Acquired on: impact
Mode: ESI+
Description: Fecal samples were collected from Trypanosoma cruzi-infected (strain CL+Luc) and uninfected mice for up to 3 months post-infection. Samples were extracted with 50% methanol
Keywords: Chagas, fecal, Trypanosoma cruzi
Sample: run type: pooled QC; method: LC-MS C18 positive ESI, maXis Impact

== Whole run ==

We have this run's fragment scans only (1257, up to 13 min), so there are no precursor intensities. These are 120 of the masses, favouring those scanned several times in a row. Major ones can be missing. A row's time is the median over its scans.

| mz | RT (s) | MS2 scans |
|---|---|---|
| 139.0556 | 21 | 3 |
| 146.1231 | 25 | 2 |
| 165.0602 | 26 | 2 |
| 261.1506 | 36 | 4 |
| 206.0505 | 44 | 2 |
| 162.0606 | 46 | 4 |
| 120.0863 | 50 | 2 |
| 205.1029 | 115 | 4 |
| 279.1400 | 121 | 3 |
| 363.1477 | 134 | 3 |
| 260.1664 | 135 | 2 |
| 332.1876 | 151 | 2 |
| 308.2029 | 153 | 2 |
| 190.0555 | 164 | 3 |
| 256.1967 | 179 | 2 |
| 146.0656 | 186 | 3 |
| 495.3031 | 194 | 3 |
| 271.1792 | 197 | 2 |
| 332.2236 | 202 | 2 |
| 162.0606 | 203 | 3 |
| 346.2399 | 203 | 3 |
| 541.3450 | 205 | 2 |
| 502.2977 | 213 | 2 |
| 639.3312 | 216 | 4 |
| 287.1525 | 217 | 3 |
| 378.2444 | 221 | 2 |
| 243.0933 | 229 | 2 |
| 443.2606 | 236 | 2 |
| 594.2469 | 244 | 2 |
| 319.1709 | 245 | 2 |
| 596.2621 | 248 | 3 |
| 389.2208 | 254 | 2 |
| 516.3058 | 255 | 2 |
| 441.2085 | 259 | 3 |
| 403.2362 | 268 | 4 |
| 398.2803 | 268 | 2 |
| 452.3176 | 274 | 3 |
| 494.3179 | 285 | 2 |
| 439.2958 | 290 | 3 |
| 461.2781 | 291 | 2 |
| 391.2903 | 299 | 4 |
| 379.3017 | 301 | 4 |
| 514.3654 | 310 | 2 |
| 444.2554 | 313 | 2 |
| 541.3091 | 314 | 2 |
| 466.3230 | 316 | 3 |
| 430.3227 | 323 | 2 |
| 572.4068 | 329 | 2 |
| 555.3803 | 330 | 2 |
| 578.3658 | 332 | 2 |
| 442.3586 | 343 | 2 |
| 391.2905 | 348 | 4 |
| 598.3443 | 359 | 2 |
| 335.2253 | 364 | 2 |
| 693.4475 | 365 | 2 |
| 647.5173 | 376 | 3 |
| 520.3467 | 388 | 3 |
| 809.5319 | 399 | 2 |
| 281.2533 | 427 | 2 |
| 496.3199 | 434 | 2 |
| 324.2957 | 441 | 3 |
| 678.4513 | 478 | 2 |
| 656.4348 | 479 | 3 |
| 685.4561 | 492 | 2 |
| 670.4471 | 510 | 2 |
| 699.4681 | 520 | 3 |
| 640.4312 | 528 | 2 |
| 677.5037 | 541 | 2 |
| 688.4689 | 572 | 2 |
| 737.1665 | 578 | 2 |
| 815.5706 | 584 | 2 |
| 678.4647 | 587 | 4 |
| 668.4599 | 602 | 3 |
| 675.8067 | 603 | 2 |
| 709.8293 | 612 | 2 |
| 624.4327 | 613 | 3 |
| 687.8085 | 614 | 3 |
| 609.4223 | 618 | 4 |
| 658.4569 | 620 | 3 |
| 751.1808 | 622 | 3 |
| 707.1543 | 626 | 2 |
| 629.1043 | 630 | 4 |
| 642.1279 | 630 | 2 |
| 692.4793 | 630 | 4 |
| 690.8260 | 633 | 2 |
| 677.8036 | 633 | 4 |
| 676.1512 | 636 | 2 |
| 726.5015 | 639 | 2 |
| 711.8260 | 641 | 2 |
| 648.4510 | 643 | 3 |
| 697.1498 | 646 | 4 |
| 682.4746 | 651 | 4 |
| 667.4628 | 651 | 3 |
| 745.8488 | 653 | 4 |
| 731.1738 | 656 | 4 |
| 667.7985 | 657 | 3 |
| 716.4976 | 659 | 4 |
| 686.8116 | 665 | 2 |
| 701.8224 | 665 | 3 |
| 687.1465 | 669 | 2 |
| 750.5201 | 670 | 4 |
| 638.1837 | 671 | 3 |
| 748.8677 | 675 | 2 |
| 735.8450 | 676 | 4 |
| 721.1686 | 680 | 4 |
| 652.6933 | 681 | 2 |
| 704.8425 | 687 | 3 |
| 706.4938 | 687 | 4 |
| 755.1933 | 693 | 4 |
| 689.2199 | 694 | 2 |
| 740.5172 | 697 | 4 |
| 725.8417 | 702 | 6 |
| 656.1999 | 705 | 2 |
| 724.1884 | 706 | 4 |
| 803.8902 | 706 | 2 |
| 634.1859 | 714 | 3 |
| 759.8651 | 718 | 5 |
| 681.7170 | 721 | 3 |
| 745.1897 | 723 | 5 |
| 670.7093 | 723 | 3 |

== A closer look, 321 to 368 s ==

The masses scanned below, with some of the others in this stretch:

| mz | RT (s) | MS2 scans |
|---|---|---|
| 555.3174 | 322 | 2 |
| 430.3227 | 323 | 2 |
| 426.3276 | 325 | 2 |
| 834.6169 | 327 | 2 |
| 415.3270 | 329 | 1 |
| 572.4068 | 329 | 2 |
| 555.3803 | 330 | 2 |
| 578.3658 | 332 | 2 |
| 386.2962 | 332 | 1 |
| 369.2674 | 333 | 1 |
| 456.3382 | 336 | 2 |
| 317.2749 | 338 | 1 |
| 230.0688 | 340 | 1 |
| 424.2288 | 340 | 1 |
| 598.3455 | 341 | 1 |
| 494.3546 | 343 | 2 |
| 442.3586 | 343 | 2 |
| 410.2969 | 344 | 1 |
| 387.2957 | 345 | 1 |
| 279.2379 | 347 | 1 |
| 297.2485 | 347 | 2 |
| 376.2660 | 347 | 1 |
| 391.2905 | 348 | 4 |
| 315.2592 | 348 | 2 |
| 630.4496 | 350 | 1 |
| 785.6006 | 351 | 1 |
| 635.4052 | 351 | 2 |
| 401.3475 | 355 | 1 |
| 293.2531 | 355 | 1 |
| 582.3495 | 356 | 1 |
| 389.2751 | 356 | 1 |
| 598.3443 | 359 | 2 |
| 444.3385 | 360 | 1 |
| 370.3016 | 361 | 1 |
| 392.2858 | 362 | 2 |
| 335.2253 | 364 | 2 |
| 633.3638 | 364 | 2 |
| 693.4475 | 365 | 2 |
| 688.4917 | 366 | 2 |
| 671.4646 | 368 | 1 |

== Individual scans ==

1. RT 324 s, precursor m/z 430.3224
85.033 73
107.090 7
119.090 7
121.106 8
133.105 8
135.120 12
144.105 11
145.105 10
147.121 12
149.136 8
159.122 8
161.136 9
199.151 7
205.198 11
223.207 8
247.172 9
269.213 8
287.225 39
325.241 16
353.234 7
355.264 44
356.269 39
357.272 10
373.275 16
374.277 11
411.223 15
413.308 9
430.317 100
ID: Tentative composition C23H44NO6+. Some main peaks are unassigned, so the spectrum may be mixed.

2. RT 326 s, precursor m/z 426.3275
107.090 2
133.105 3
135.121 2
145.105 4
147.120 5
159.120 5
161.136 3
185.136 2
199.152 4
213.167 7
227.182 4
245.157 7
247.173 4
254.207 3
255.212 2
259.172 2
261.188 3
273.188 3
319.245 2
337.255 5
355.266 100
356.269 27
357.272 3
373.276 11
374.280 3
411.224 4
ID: [M+NH4]+ of C24H40O5; best candidate, uncertain: Muricholic acid, CC(CCC(=O)O)C1CCC2C3C(O)C(O)C4CC(O)CCC4(C)C3CCC12C. Likely class: Steroids and steroid derivatives. A better scan would help confirm this.
Peaks: 213.167: C16H21+; 337.255: C24H33O+; 355.266: C24H35O2+; 373.276: C24H37O3+ loss of 2 H2O + NH3
Structure candidates for C24H40O5 [M+NH4]+, most likely first: Muricholic acid, CC(CCC(=O)O)C1CCC2C3C(O)C(O)C4CC(O)CCC4(C)C3CCC12C 0.68; CC(CCC(=O)O)C1CCC2C3C(O)CC4CC(O)CCC4(C)C3C(O)CC12C 0.04; not listed 0.28

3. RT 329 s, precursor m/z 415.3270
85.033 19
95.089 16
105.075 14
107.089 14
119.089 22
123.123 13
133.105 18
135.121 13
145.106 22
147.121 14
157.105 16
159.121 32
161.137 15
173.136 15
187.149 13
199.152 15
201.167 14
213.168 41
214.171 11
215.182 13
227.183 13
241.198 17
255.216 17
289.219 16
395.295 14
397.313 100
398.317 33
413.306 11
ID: Tentative composition C27H43O3+. A better scan would help confirm this. Some main peaks are unassigned, so the spectrum may be mixed.

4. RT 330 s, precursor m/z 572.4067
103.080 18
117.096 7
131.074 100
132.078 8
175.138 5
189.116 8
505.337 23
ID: Tentative composition C27H58NO11+. A better scan would help confirm this.
Peaks: 505.337: C26H49O9+

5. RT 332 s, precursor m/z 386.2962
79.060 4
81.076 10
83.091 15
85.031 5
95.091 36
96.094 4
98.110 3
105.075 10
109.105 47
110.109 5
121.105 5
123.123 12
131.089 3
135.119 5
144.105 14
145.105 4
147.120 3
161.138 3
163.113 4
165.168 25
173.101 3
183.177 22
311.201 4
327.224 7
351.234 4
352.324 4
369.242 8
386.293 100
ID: Tentative composition C21H40NO5+. Some main peaks are unassigned, so the spectrum may be mixed.

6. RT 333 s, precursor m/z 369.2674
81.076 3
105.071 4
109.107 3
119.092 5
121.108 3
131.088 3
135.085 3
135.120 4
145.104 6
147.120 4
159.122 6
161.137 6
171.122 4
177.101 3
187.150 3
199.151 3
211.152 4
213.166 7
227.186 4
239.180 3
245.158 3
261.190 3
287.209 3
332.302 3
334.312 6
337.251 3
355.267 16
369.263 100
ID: Tentative composition C21H37O5+. This ion alone may not settle the call.

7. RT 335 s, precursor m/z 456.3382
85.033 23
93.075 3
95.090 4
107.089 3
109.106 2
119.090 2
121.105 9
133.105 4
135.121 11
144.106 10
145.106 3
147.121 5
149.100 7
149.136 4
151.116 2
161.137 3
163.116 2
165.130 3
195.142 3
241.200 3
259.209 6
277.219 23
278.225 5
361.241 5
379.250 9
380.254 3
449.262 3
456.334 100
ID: Tentative composition C25H46NO6+.

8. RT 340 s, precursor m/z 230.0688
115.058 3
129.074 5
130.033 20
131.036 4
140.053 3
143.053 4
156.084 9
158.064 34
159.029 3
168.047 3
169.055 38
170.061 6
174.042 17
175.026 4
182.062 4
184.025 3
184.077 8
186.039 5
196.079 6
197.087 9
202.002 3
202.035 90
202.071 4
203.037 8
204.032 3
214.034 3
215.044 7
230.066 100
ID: Tentative formulas, best first: C10H16NOS2+ 0.13.

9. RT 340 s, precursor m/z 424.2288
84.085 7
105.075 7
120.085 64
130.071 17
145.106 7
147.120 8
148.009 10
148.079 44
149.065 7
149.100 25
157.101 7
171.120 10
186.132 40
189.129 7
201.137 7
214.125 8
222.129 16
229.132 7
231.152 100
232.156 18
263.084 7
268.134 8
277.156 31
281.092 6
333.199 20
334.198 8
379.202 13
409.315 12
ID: Tentative formulas, best first: C21H34N3O4S+ 0.14.

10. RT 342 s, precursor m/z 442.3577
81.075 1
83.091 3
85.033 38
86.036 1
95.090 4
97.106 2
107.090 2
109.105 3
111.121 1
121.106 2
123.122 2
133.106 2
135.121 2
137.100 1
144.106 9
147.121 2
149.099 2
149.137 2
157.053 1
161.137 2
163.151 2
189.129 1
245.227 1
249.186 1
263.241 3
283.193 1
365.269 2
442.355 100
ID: Tentative composition C25H48NO5+. A better scan would help confirm this.

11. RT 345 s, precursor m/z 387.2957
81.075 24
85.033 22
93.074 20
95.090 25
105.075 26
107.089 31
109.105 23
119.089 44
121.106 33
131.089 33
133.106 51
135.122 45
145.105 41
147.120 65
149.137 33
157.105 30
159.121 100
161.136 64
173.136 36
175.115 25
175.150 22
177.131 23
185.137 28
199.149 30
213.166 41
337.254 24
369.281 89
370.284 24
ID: Tentative formulas, best first: C22H43O3S+ 0.27.

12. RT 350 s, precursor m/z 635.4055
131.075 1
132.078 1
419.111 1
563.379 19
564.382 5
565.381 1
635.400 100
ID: C30H60NaO12+; most likely C30H60O12 as [M+Na]+. No structure assigned. This ion alone may not settle the call.

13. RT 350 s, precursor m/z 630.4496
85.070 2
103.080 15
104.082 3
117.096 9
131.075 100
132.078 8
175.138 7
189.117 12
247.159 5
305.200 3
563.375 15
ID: Elutes with scan 12, and together they fit one molecule, C30H60O12, as [M+Na]+ there and [M+NH4]+ here. The ion is then C30H64NO12+.

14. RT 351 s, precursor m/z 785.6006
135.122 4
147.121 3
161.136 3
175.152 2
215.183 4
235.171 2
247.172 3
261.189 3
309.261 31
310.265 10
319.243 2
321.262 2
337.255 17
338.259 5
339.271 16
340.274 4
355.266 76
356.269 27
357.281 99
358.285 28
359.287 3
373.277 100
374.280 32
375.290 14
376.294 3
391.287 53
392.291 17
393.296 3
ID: Tentative composition C48H81O8+.
Peaks: 215.183: C16H23+; 309.261: C23H33+; 337.255: C24H33O+; 339.271: C24H35O+; 355.266: C24H35O2+; 357.281: C24H37O2+; 373.277: C24H37O3+; 375.290: C24H39O3+; 391.287: C24H39O4+

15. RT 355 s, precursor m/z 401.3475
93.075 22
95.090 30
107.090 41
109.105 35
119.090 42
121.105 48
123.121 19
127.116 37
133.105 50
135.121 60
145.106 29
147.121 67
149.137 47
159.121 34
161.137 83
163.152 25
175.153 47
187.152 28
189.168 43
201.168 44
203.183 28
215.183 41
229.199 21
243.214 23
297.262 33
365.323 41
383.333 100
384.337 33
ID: Ion formula C27H45O2+; adduct and structure open. Some main peaks are unassigned, so the spectrum may be mixed.

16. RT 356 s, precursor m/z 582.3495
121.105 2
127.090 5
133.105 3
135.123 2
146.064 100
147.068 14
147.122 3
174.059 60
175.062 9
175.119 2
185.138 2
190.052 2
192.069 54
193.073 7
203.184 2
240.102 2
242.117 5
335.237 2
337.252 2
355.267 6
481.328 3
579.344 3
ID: Tentative composition C34H48NO7+. A better scan would help confirm this. Some main peaks are unassigned, so the spectrum may be mixed.

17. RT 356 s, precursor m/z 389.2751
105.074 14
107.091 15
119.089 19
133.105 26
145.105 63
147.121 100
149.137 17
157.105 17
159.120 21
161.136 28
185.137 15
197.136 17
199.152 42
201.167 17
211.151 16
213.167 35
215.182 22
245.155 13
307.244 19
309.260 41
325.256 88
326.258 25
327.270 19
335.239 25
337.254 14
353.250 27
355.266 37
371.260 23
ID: Tentative formulas, best first: C21H41O4S+ 0.16.

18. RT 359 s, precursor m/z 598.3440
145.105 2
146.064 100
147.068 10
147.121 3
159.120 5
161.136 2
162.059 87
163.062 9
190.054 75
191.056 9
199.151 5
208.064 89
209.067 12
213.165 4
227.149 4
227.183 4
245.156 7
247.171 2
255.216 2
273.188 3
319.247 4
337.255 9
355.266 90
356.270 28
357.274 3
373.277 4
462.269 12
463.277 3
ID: Tentative formulas, best first: C31H52NO8S+ 0.22.

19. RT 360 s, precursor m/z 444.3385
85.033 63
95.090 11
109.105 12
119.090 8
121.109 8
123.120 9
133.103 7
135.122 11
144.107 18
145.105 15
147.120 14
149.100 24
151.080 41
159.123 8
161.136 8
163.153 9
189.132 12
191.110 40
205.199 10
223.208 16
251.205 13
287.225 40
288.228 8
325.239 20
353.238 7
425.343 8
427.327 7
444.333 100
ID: Tentative composition C24H46NO6+. A better scan would help confirm this. Some main peaks are unassigned, so the spectrum may be mixed.

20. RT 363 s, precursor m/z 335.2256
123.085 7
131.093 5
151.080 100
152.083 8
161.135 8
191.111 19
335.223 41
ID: Tentative formulas, best first: C17H35O4S+ 0.12.

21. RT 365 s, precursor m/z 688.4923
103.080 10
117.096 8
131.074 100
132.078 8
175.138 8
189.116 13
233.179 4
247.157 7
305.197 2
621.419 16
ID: Tentative composition C33H70NO13+. A better scan would help confirm this.
Peaks: 247.157: C12H23O5+; 621.419: C32H61O11+

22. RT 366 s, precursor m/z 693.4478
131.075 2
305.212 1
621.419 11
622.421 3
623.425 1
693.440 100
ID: C33H66NaO13+; most likely C33H66O13 as [M+Na]+. No structure assigned. This ion alone may not settle the call.

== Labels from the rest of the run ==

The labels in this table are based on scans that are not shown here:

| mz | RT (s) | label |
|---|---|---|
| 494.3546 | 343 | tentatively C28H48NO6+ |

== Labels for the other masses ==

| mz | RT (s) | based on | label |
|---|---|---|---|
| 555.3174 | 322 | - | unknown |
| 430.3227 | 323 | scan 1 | tentatively C23H44NO6+ (the spectrum may be mixed) |
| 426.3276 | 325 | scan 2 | tentatively Muricholic acid, C24H40O5 [M+NH4]+ |
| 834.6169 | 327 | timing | probably [2M+NH4]+ of the molecule that gives 426.3276 (tentatively Muricholic acid) |
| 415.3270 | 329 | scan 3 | tentatively C27H43O3+ (the spectrum may be mixed) |
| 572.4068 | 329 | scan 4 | tentatively C27H58NO11+ |
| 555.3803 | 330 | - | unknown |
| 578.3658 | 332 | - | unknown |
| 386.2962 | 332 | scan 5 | tentatively C21H40NO5+ (the spectrum may be mixed) |
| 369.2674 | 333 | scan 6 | tentatively C21H37O5+ |
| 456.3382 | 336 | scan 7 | tentatively C25H46NO6+ |
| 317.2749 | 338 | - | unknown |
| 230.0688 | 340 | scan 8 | unknown |
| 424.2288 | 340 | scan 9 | unknown |
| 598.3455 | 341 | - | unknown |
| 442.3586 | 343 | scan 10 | tentatively C25H48NO5+ |
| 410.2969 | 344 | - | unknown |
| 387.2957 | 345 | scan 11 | unknown |
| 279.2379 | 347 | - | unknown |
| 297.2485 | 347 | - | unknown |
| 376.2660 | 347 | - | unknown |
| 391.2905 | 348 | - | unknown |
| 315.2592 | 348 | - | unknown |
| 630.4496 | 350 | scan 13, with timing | probably [M+NH4]+ of the molecule that gives 635.4052 (C30H60O12) |
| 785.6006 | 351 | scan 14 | tentatively C48H81O8+ |
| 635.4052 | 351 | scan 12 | probably C30H60O12 [M+Na]+ |
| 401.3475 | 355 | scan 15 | probably C27H45O2+ (the spectrum may be mixed) |
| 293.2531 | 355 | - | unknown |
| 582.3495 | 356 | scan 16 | tentatively C34H48NO7+ (the spectrum may be mixed) |
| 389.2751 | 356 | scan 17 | unknown |
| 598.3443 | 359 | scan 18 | unknown |
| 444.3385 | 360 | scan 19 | tentatively C24H46NO6+ (the spectrum may be mixed) |
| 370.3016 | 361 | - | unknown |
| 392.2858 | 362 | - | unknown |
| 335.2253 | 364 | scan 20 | unknown |
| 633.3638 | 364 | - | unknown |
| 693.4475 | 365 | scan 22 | probably C33H66O13 [M+Na]+ |
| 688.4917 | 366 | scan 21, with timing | probably [M+NH4]+ of the molecule that gives 693.4475 (C33H66O13) |
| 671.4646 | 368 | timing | probably [M+H]+ of the molecule that gives 693.4475 (C33H66O13) |

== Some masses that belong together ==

- At 325 s, 2 masses probably come from one molecule, tentatively Muricholic acid (C24H40O5): 426.3276 [M+NH4]+ and 834.6169 [2M+NH4]+.
- At 351 s, 2 masses probably come from one molecule, C30H60O12: 635.4052 [M+Na]+ and 630.4496 [M+NH4]+.
- At 365 s, 3 masses probably come from one molecule, C33H66O13: 693.4475 [M+Na]+, 671.4646 [M+H]+ and 688.4917 [M+NH4]+.